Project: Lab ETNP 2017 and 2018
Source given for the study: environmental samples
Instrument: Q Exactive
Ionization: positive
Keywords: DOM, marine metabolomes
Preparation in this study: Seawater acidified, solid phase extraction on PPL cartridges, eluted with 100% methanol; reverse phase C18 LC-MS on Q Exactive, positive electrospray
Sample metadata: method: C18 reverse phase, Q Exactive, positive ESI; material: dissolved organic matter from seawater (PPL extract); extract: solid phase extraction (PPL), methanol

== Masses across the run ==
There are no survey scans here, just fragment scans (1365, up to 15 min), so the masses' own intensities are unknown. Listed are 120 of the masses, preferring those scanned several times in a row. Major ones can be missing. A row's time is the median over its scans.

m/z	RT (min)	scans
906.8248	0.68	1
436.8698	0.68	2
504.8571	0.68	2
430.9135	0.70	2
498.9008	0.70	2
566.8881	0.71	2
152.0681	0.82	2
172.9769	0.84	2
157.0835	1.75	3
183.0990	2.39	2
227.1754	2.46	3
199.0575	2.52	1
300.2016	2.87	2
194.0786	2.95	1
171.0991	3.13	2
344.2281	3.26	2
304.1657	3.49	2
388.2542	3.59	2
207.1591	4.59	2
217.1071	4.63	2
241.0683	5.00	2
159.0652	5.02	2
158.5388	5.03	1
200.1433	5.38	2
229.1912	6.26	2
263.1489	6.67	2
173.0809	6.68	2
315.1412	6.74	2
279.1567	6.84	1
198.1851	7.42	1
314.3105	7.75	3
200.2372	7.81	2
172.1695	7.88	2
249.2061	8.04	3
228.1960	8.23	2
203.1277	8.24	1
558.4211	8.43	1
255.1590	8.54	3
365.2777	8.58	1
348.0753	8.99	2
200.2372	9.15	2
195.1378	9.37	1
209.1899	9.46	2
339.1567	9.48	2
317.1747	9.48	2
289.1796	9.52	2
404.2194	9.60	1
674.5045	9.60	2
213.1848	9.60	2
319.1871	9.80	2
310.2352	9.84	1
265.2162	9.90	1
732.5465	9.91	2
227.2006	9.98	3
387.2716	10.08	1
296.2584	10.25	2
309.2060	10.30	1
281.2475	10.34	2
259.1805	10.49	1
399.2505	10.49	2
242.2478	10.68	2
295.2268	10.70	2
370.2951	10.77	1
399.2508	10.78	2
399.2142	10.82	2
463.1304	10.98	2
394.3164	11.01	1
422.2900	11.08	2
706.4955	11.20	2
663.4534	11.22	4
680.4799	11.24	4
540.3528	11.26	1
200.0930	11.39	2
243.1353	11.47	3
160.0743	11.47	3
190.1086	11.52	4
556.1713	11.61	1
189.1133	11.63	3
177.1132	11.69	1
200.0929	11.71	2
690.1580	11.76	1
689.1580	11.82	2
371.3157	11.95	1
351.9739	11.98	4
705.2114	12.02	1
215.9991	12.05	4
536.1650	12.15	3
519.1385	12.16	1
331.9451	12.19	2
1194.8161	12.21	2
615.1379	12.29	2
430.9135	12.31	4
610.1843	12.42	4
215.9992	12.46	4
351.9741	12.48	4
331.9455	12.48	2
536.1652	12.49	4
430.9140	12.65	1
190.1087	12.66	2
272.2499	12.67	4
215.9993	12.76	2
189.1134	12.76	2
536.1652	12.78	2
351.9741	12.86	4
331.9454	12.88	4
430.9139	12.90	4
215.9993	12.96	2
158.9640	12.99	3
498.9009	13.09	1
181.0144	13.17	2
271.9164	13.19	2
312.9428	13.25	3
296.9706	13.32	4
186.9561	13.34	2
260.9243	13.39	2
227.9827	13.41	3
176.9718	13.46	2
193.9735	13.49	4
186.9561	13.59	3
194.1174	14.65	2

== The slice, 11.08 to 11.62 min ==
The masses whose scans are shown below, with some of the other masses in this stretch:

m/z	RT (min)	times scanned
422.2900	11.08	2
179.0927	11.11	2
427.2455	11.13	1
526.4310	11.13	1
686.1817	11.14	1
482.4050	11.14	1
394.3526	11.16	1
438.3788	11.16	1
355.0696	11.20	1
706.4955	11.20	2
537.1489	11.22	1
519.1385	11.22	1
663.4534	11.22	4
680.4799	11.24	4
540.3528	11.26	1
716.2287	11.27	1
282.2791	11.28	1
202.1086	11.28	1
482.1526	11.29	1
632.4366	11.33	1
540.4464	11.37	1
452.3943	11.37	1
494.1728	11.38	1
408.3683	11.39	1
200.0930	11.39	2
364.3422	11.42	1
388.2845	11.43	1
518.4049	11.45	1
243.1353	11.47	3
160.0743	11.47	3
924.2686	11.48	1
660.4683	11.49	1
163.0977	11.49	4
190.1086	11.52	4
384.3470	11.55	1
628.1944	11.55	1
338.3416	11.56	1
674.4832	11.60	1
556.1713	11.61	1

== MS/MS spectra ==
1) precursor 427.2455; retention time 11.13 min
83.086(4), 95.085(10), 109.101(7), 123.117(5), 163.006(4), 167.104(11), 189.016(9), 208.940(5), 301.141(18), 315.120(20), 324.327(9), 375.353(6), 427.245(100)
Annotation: C24H36NaO5+; most likely C24H36O5 as [M+Na]+. No structure assigned. Confidence 0.91. Class: Benzene and substituted derivatives.
Peak assignments:
  83.086: C6H11+
  95.085: C7H11+
  109.101: C8H13+
  123.117: C9H15+
  167.104: C8H16NaO2+
  189.016: C8H6NaO4+
  301.141: C16H22NaO4+ loss of C8H14O
  315.120: C16H20NaO5+ loss of C8H16
  427.245: C24H36NaO5+ (precursor)

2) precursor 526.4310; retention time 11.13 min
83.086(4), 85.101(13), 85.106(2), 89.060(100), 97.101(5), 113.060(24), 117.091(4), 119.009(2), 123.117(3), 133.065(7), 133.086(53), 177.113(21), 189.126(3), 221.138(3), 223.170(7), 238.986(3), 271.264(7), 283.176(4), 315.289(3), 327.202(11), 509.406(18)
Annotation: C27H60NO8+; most likely C27H56O8 as [M+NH4]+. No structure assigned. Confidence 0.93. Class: Organooxygen compounds.
Peak assignments:
  85.101: C6H13+
  97.101: C7H13+
  113.060: C6H9O2+
  117.091: C6H13O2+
  133.065: C9H9O+
  271.264: C17H35O2+
  327.202: C14H31O8+ loss of C13H29N
  509.406: C27H57O8+ loss of NH3

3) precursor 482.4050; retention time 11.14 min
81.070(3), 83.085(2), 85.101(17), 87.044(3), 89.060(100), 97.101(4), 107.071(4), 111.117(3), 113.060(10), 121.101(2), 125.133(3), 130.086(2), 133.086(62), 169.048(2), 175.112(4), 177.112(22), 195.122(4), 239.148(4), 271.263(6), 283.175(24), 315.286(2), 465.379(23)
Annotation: C25H56NO7+; most likely C25H52O7 as [M+NH4]+. No structure assigned. Confidence 0.97. Class: Organooxygen compounds.
Peak assignments:
  85.101: C6H13+
  97.101: C7H13+
  113.060: C6H9O2+
  195.122: C8H19O5+
  239.148: C10H23O6+
  283.175: C12H27O7+ loss of C13H29N
  465.379: C25H53O7+ loss of NH3

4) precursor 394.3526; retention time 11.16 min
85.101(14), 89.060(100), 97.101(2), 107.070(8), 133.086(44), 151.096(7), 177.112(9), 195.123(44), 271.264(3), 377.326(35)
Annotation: C21H48NO5+; most likely C21H44O5 as [M+NH4]+. No structure assigned. Confidence 0.95.
Peak assignments:
  85.101: C6H13+
  107.070: C4H11O3+
  151.096: C6H15O4+
  195.123: C8H19O5+ loss of C13H29N
  377.326: C21H45O5+ loss of NH3
Structure candidates for C21H44O5 [M+NH4]+, most likely first:
  2-[2-[2-(2-tridecoxyethoxy)ethoxy]ethoxy]ethanol, CCCCCCCCCCCCCOCCOCCOCCOCCO (0.13)
  2-[2-[2-(2-tridecan-7-yloxyethoxy)ethoxy]ethoxy]ethanol, CCCCCCC(CCCCCC)OCCOCCOCCOCCO (0.06)
  CCCCCCCCCCCC(C)OCCOCCOCCOCCO (in silico) (0.04)
  none of these (0.77)

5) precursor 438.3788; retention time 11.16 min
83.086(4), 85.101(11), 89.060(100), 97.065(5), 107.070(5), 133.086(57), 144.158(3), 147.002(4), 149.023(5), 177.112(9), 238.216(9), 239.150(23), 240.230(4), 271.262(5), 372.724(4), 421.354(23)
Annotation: C23H52NO6+; most likely C23H48O6 as [M+NH4]+. No structure assigned. Confidence 0.96.
Peak assignments:
  83.086: C6H11+
  85.101: C6H13+
  97.065: C6H9O+
  107.070: C4H11O3+
  238.216: C15H28NO+
  239.150: C10H23O6+ loss of C13H29N

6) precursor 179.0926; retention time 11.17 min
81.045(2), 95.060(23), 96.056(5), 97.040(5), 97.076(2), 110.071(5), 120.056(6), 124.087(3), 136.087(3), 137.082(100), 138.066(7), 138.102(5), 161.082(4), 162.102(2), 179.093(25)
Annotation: Ion formula C8H11N4O+; adduct and structure open. Confidence 0.96.
Peak assignments:
  95.060: C5H7N2+ loss of C3H4N2O
  96.056: C4H6N3+ loss of C4H5NO
  97.040: C4H5N2O+ loss of C4H6N2
  110.071: C5H8N3+ loss of C3H3NO
  120.056: C6H6N3+ loss of C2H5NO
  137.082: C6H9N4+ loss of C2H2O
  138.066: C6H8N3O+ loss of C2H3N
  179.093: C8H11N4O+ (precursor)

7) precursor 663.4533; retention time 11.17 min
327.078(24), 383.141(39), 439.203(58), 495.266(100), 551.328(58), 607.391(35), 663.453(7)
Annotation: Tris(2,4-di-tert-butylphenyl)phosphate, C42H63O4P, [M+H]+, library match (level 2). SMILES CC(C)(C)c1ccc(OP(=O)(Oc2ccc(C(C)(C)C)cc2C(C)(C)C)Oc2ccc(C(C)(C)C)cc2C(C)(C)C)c(C(C)(C)C)c1.
Peak assignments:
  383.141: C22H24O4P+
  439.203: C26H32O4P+
  495.266: C30H40O4P+ loss of C12H24
  551.328: C34H48O4P+ loss of C8H16
  607.391: C38H56O4P+ loss of C4H8
  663.453: C42H64O4P+ (precursor)

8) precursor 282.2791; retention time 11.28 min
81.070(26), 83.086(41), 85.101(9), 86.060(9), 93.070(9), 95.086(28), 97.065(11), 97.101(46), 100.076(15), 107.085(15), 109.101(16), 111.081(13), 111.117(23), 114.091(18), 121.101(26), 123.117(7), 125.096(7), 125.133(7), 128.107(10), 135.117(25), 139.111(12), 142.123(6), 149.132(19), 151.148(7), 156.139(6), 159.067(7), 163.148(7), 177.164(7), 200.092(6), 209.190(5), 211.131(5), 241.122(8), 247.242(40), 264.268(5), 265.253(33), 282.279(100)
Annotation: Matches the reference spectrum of FA 18:1 amide: C18H35NO, ion [M+H]+. The chain is known only by its carbons and double bonds.
Peak assignments:
  81.070: C6H9+
  83.086: C6H11+ loss of C12H25NO
  85.101: C6H13+ loss of C12H23NO
  86.060: C4H8NO+ loss of C14H28
  93.070: C7H9+
  95.086: C7H11+ loss of C11H25NO
  97.065: C6H9O+ loss of C12H27N
  97.101: C7H13+ loss of C11H23NO
  100.076: C5H10NO+ loss of C13H26
  107.085: C8H11+
  109.101: C8H13+ loss of C10H23NO
  111.081: C7H11O+ loss of C11H25N
  111.117: C8H15+ loss of C10H21NO
  114.091: C6H12NO+ loss of C12H24
  121.101: C9H13+
  123.117: C9H15+ loss of C9H21NO
  125.096: C8H13O+ loss of C10H23N
  125.133: C9H17+ loss of C9H19NO
  128.107: C7H14NO+ loss of C11H22
  135.117: C10H15+
  139.111: C9H15O+ loss of C9H21N
  142.123: C8H16NO+ loss of C10H20
  149.132: C11H17+
  151.148: C11H19+ loss of C7H17NO
  156.139: C9H18NO+ loss of C9H18
  247.242: C18H31+ loss of H2O + NH3
  265.253: C18H33O+ loss of NH3
  282.279: C18H36NO+ (precursor)

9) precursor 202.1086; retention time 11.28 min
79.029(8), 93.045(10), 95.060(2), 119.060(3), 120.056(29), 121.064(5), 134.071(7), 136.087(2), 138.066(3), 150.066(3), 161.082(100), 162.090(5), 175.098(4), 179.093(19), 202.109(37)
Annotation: Ion formula C10H12N5+; adduct and structure open. Confidence 0.99.
Peak assignments:
  79.029: C4H3N2+ loss of C6H9N3
  93.045: C5H5N2+ loss of C5H7N3
  120.056: C6H6N3+ loss of C4H6N2
  134.071: C7H8N3+ loss of C3H4N2
  161.082: C8H9N4+ loss of C2H3N
  175.098: C9H11N4+ loss of HCN
  202.109: C10H12N5+ (precursor)

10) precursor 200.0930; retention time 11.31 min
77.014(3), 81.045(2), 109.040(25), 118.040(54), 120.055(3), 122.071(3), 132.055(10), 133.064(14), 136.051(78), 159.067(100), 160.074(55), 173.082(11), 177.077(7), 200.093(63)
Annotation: Ion formula C10H10N5+; adduct and structure open. Confidence 0.93.
Peak assignments:
  118.040: C6H4N3+ loss of C4H6N2
  132.055: C7H6N3+ loss of C3H4N2
  133.064: C7H7N3+•
  159.067: C8H7N4+ loss of C2H3N
  160.074: C8H8N4+•
  173.082: C9H9N4+ loss of HCN
  200.093: C10H10N5+ (precursor)

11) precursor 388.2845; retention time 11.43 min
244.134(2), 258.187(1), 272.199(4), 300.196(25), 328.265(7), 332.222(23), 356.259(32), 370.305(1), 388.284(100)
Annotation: C24H38NO3+; most likely C24H37NO3 as [M+H]+. No structure assigned. Confidence 0.88.
Peak assignments:
  244.134: C15H18NO2+ loss of C9H20O
  300.196: C19H26NO2+ loss of C5H12O
  332.222: C20H30NO3+ loss of C4H8
  356.259: C23H34NO2+ loss of CH4O
  388.284: C24H38NO3+ (precursor)

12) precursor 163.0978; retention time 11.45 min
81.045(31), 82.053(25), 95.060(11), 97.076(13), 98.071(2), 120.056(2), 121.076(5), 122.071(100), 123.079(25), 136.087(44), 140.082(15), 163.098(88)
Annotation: Ion formula C8H11N4+; adduct and structure open. Confidence 1.00.
Peak assignments:
  81.045: C4H5N2+ loss of C4H6N2
  95.060: C5H7N2+ loss of C3H4N2
  97.076: C5H9N2+ loss of C3H2N2
  121.076: C7H9N2+ loss of CH2N2
  122.071: C6H8N3+ loss of C2H3N
  123.079: C6H9N3+•
  136.087: C7H10N3+ loss of HCN
  163.098: C8H11N4+ (precursor)

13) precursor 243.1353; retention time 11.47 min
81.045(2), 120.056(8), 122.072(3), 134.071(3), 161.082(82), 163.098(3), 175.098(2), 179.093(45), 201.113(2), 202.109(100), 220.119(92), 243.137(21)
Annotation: Ion formula C12H15N6+; adduct and structure open. This ion alone may not settle the call. Confidence 0.97.
Peak assignments:
  120.056: C6H6N3+ loss of C6H9N3
  161.082: C8H9N4+ loss of C4H6N2
  202.109: C10H12N5+ loss of C2H3N
  243.137: C12H15N6+ (precursor)

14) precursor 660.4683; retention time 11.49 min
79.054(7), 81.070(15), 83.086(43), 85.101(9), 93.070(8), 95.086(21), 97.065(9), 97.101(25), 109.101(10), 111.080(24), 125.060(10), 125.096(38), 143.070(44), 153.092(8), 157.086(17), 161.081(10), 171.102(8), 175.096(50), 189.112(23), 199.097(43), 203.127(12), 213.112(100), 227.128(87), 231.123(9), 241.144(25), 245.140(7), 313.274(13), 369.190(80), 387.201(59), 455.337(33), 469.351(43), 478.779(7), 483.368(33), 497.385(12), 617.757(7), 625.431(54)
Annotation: Best ion formula, uncertain: C35H66NO10+.
Peak assignments:
  79.054: C6H7+
  81.070: C6H9+
  83.086: C6H11+
  85.101: C6H13+
  93.070: C7H9+
  95.086: C7H11+
  97.065: C6H9O+
  97.101: C7H13+
  109.101: C8H13+
  111.080: C7H11O+
  125.060: C7H9O2+
  125.096: C8H13O+
  143.070: C7H11O3+
  157.086: C8H13O3+
  161.081: C7H13O4+
  171.102: C9H15O3+
  175.096: C8H15O4+
  189.112: C9H17O4+
  199.097: C10H15O4+
  203.127: C10H19O4+
  213.112: C11H17O4+
  227.128: C12H19O4+
  231.123: C11H19O5+
  241.144: C13H21O4+
  313.274: C19H37O3+
  387.201: C19H31O8+
  455.337: C26H47O6+
  469.351: C27H49O6+ loss of C8H17NO4
  483.368: C28H51O6+ loss of C7H15NO4
  497.385: C29H53O6+ loss of C6H13NO4
  625.431: C35H61O9+ loss of H2O + NH3

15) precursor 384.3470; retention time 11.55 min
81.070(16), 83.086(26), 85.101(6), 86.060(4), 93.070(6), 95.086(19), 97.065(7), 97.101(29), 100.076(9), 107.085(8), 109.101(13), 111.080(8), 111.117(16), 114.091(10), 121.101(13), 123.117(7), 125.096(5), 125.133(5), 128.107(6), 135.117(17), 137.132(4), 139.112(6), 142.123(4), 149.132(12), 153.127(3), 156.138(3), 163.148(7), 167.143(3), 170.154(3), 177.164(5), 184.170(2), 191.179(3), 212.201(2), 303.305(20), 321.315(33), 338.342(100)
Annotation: C23H46NO3+; most likely C23H45NO3 as [M+H]+. No structure assigned. Confidence 0.98.
Peak assignments:
  81.070: C6H9+
  83.086: C6H11+
  85.101: C6H13+
  93.070: C7H9+
  95.086: C7H11+
  97.065: C6H9O+
  97.101: C7H13+
  100.076: C5H10NO+
  107.085: C8H11+
  109.101: C8H13+
  111.080: C7H11O+
  111.117: C8H15+
  114.091: C6H12NO+
  121.101: C9H13+
  123.117: C9H15+
  125.096: C8H13O+
  125.133: C9H17+
  128.107: C7H14NO+
  135.117: C10H15+
  137.132: C10H17+
  139.112: C9H15O+
  142.123: C8H16NO+
  149.132: C11H17+
  163.148: C12H19+
  177.164: C13H21+
  303.305: C22H39+
  321.315: C22H41O+ loss of CH5NO2
  338.342: C22H44NO+ loss of CH2O2
Structure candidates for C23H45NO3 [M+H]+, most likely first:
  23-amino-23-oxotricosanoic acid, NC(=O)CCCCCCCCCCCCCCCCCCCCCC(=O)O (0.14)
  none of these (0.86)

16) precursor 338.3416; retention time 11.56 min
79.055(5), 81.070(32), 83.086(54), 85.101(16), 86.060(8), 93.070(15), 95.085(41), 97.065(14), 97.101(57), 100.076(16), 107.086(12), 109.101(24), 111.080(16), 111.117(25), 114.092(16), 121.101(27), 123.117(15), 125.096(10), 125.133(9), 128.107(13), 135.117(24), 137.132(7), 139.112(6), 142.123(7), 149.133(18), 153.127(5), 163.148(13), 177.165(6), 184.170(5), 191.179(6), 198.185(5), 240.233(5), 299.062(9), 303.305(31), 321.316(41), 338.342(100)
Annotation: Ion formula C22H44NO+; adduct and structure open. Confidence 1.00.
Peak assignments:
  79.055: C6H7+
  81.070: C6H9+
  83.086: C6H11+
  85.101: C6H13+
  86.060: C4H8NO+
  93.070: C7H9+
  95.085: C7H11+
  97.065: C6H9O+
  97.101: C7H13+
  100.076: C5H10NO+
  107.086: C8H11+
  109.101: C8H13+
  111.080: C7H11O+
  111.117: C8H15+
  114.092: C6H12NO+
  121.101: C9H13+
  123.117: C9H15+
  125.096: C8H13O+
  125.133: C9H17+
  128.107: C7H14NO+
  135.117: C10H15+
  137.132: C10H17+
  139.112: C9H15O+ loss of C13H29N
  142.123: C8H16NO+ loss of C14H28
  149.133: C11H17+
  153.127: C10H17O+ loss of C12H27N
  163.148: C12H19+
  184.170: C11H22NO+ loss of C11H22
  198.185: C12H24NO+ loss of C10H20
  240.233: C15H30NO+ loss of C7H14
  303.305: C22H39+ loss of H2O + NH3
  321.316: C22H41O+ loss of NH3
  338.342: C22H44NO+ (precursor)

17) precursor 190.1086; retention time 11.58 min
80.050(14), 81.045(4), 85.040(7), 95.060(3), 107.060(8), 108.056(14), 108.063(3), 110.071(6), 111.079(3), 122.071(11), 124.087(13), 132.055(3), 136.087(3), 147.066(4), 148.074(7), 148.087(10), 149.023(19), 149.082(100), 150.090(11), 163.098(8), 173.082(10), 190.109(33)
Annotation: Ion formula C9H12N5+; adduct and structure open. Confidence 0.99.
Peak assignments:
  80.050: C5H6N+ loss of C4H6N4
  81.045: C4H5N2+ loss of C5H7N3
  107.060: C6H7N2+ loss of C3H5N3
  108.056: C5H6N3+ loss of C4H6N2
  110.071: C5H8N3+ loss of C4H4N2
  122.071: C6H8N3+ loss of C3H4N2
  124.087: C6H10N3+ loss of C3H2N2
  148.087: C8H10N3+ loss of CH2N2
  149.082: C7H9N4+ loss of C2H3N
  150.090: C7H10N4+•
  163.098: C8H11N4+ loss of HCN
  173.082: C9H9N4+ loss of NH3
  190.109: C9H12N5+ (precursor)

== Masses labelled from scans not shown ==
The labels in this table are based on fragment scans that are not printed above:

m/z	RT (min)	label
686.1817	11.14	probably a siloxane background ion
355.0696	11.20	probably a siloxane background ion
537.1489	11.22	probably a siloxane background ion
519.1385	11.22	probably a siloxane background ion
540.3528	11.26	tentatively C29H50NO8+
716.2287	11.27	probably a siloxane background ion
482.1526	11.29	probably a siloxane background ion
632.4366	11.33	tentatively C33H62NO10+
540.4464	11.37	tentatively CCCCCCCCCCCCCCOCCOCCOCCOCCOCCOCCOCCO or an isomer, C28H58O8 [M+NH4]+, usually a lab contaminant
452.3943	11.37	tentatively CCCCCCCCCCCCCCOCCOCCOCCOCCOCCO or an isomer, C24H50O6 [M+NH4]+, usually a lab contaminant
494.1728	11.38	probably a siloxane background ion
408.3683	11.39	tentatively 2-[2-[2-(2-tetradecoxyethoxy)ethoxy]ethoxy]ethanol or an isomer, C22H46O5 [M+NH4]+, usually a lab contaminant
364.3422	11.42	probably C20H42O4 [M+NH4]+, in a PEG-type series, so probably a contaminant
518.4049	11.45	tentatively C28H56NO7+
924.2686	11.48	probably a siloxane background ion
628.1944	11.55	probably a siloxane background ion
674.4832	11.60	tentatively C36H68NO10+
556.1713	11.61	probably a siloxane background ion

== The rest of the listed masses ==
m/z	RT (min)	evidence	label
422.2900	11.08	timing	probably [M+NH4]+ of the molecule that gives 427.2455 (C24H36O5)
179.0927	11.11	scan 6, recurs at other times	C8H11N4O+ (perhaps background, or a peak's tail)
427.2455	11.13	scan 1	probably C24H36O5 [M+Na]+
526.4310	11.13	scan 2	probably C27H56O8 [M+NH4]+, in a PEG-type series, so probably a contaminant
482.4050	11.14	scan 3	probably C25H52O7 [M+NH4]+, in a PEG-type series, so probably a contaminant
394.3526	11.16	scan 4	probably C21H44O5 [M+NH4]+, in a PEG-type series, so probably a contaminant
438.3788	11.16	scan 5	probably C23H48O6 [M+NH4]+, in a PEG-type series, so probably a contaminant
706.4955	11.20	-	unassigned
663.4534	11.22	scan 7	putatively Tris(2,4-di-tert-butylphenyl)phosphate, C42H63O4P [M+H]+, usually a lab contaminant
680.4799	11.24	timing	probably [M+NH4]+ of the molecule that gives 663.4534 (putatively Tris(2,4-di-tert-butylphenyl)phosphate), usually a lab contaminant
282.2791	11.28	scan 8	putatively FA 18:1 amide, C18H35NO [M+H]+, usually a lab contaminant
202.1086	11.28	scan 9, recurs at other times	C10H12N5+ (perhaps background, or a peak's tail)
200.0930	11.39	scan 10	C10H10N5+
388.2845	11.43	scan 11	probably C24H37NO3 [M+H]+
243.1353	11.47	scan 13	probably C12H15N6+
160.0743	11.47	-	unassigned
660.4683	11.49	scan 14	tentatively C35H66NO10+
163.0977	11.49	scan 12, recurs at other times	C8H11N4+ (perhaps background, or a peak's tail)
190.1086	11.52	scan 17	C9H12N5+
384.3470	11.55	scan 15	probably C23H45NO3 [M+H]+
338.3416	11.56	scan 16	C22H44NO+

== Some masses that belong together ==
- At 11.13 min, 2 masses probably come from one molecule, C24H36O5: 427.2455 [M+Na]+ and 422.2900 [M+NH4]+.
- At 11.22 min, 2 masses probably come from one molecule, putatively Tris(2,4-di-tert-butylphenyl)phosphate (C42H63O4P), usually a lab contaminant: 663.4534 [M+H]+ and 680.4799 [M+NH4]+.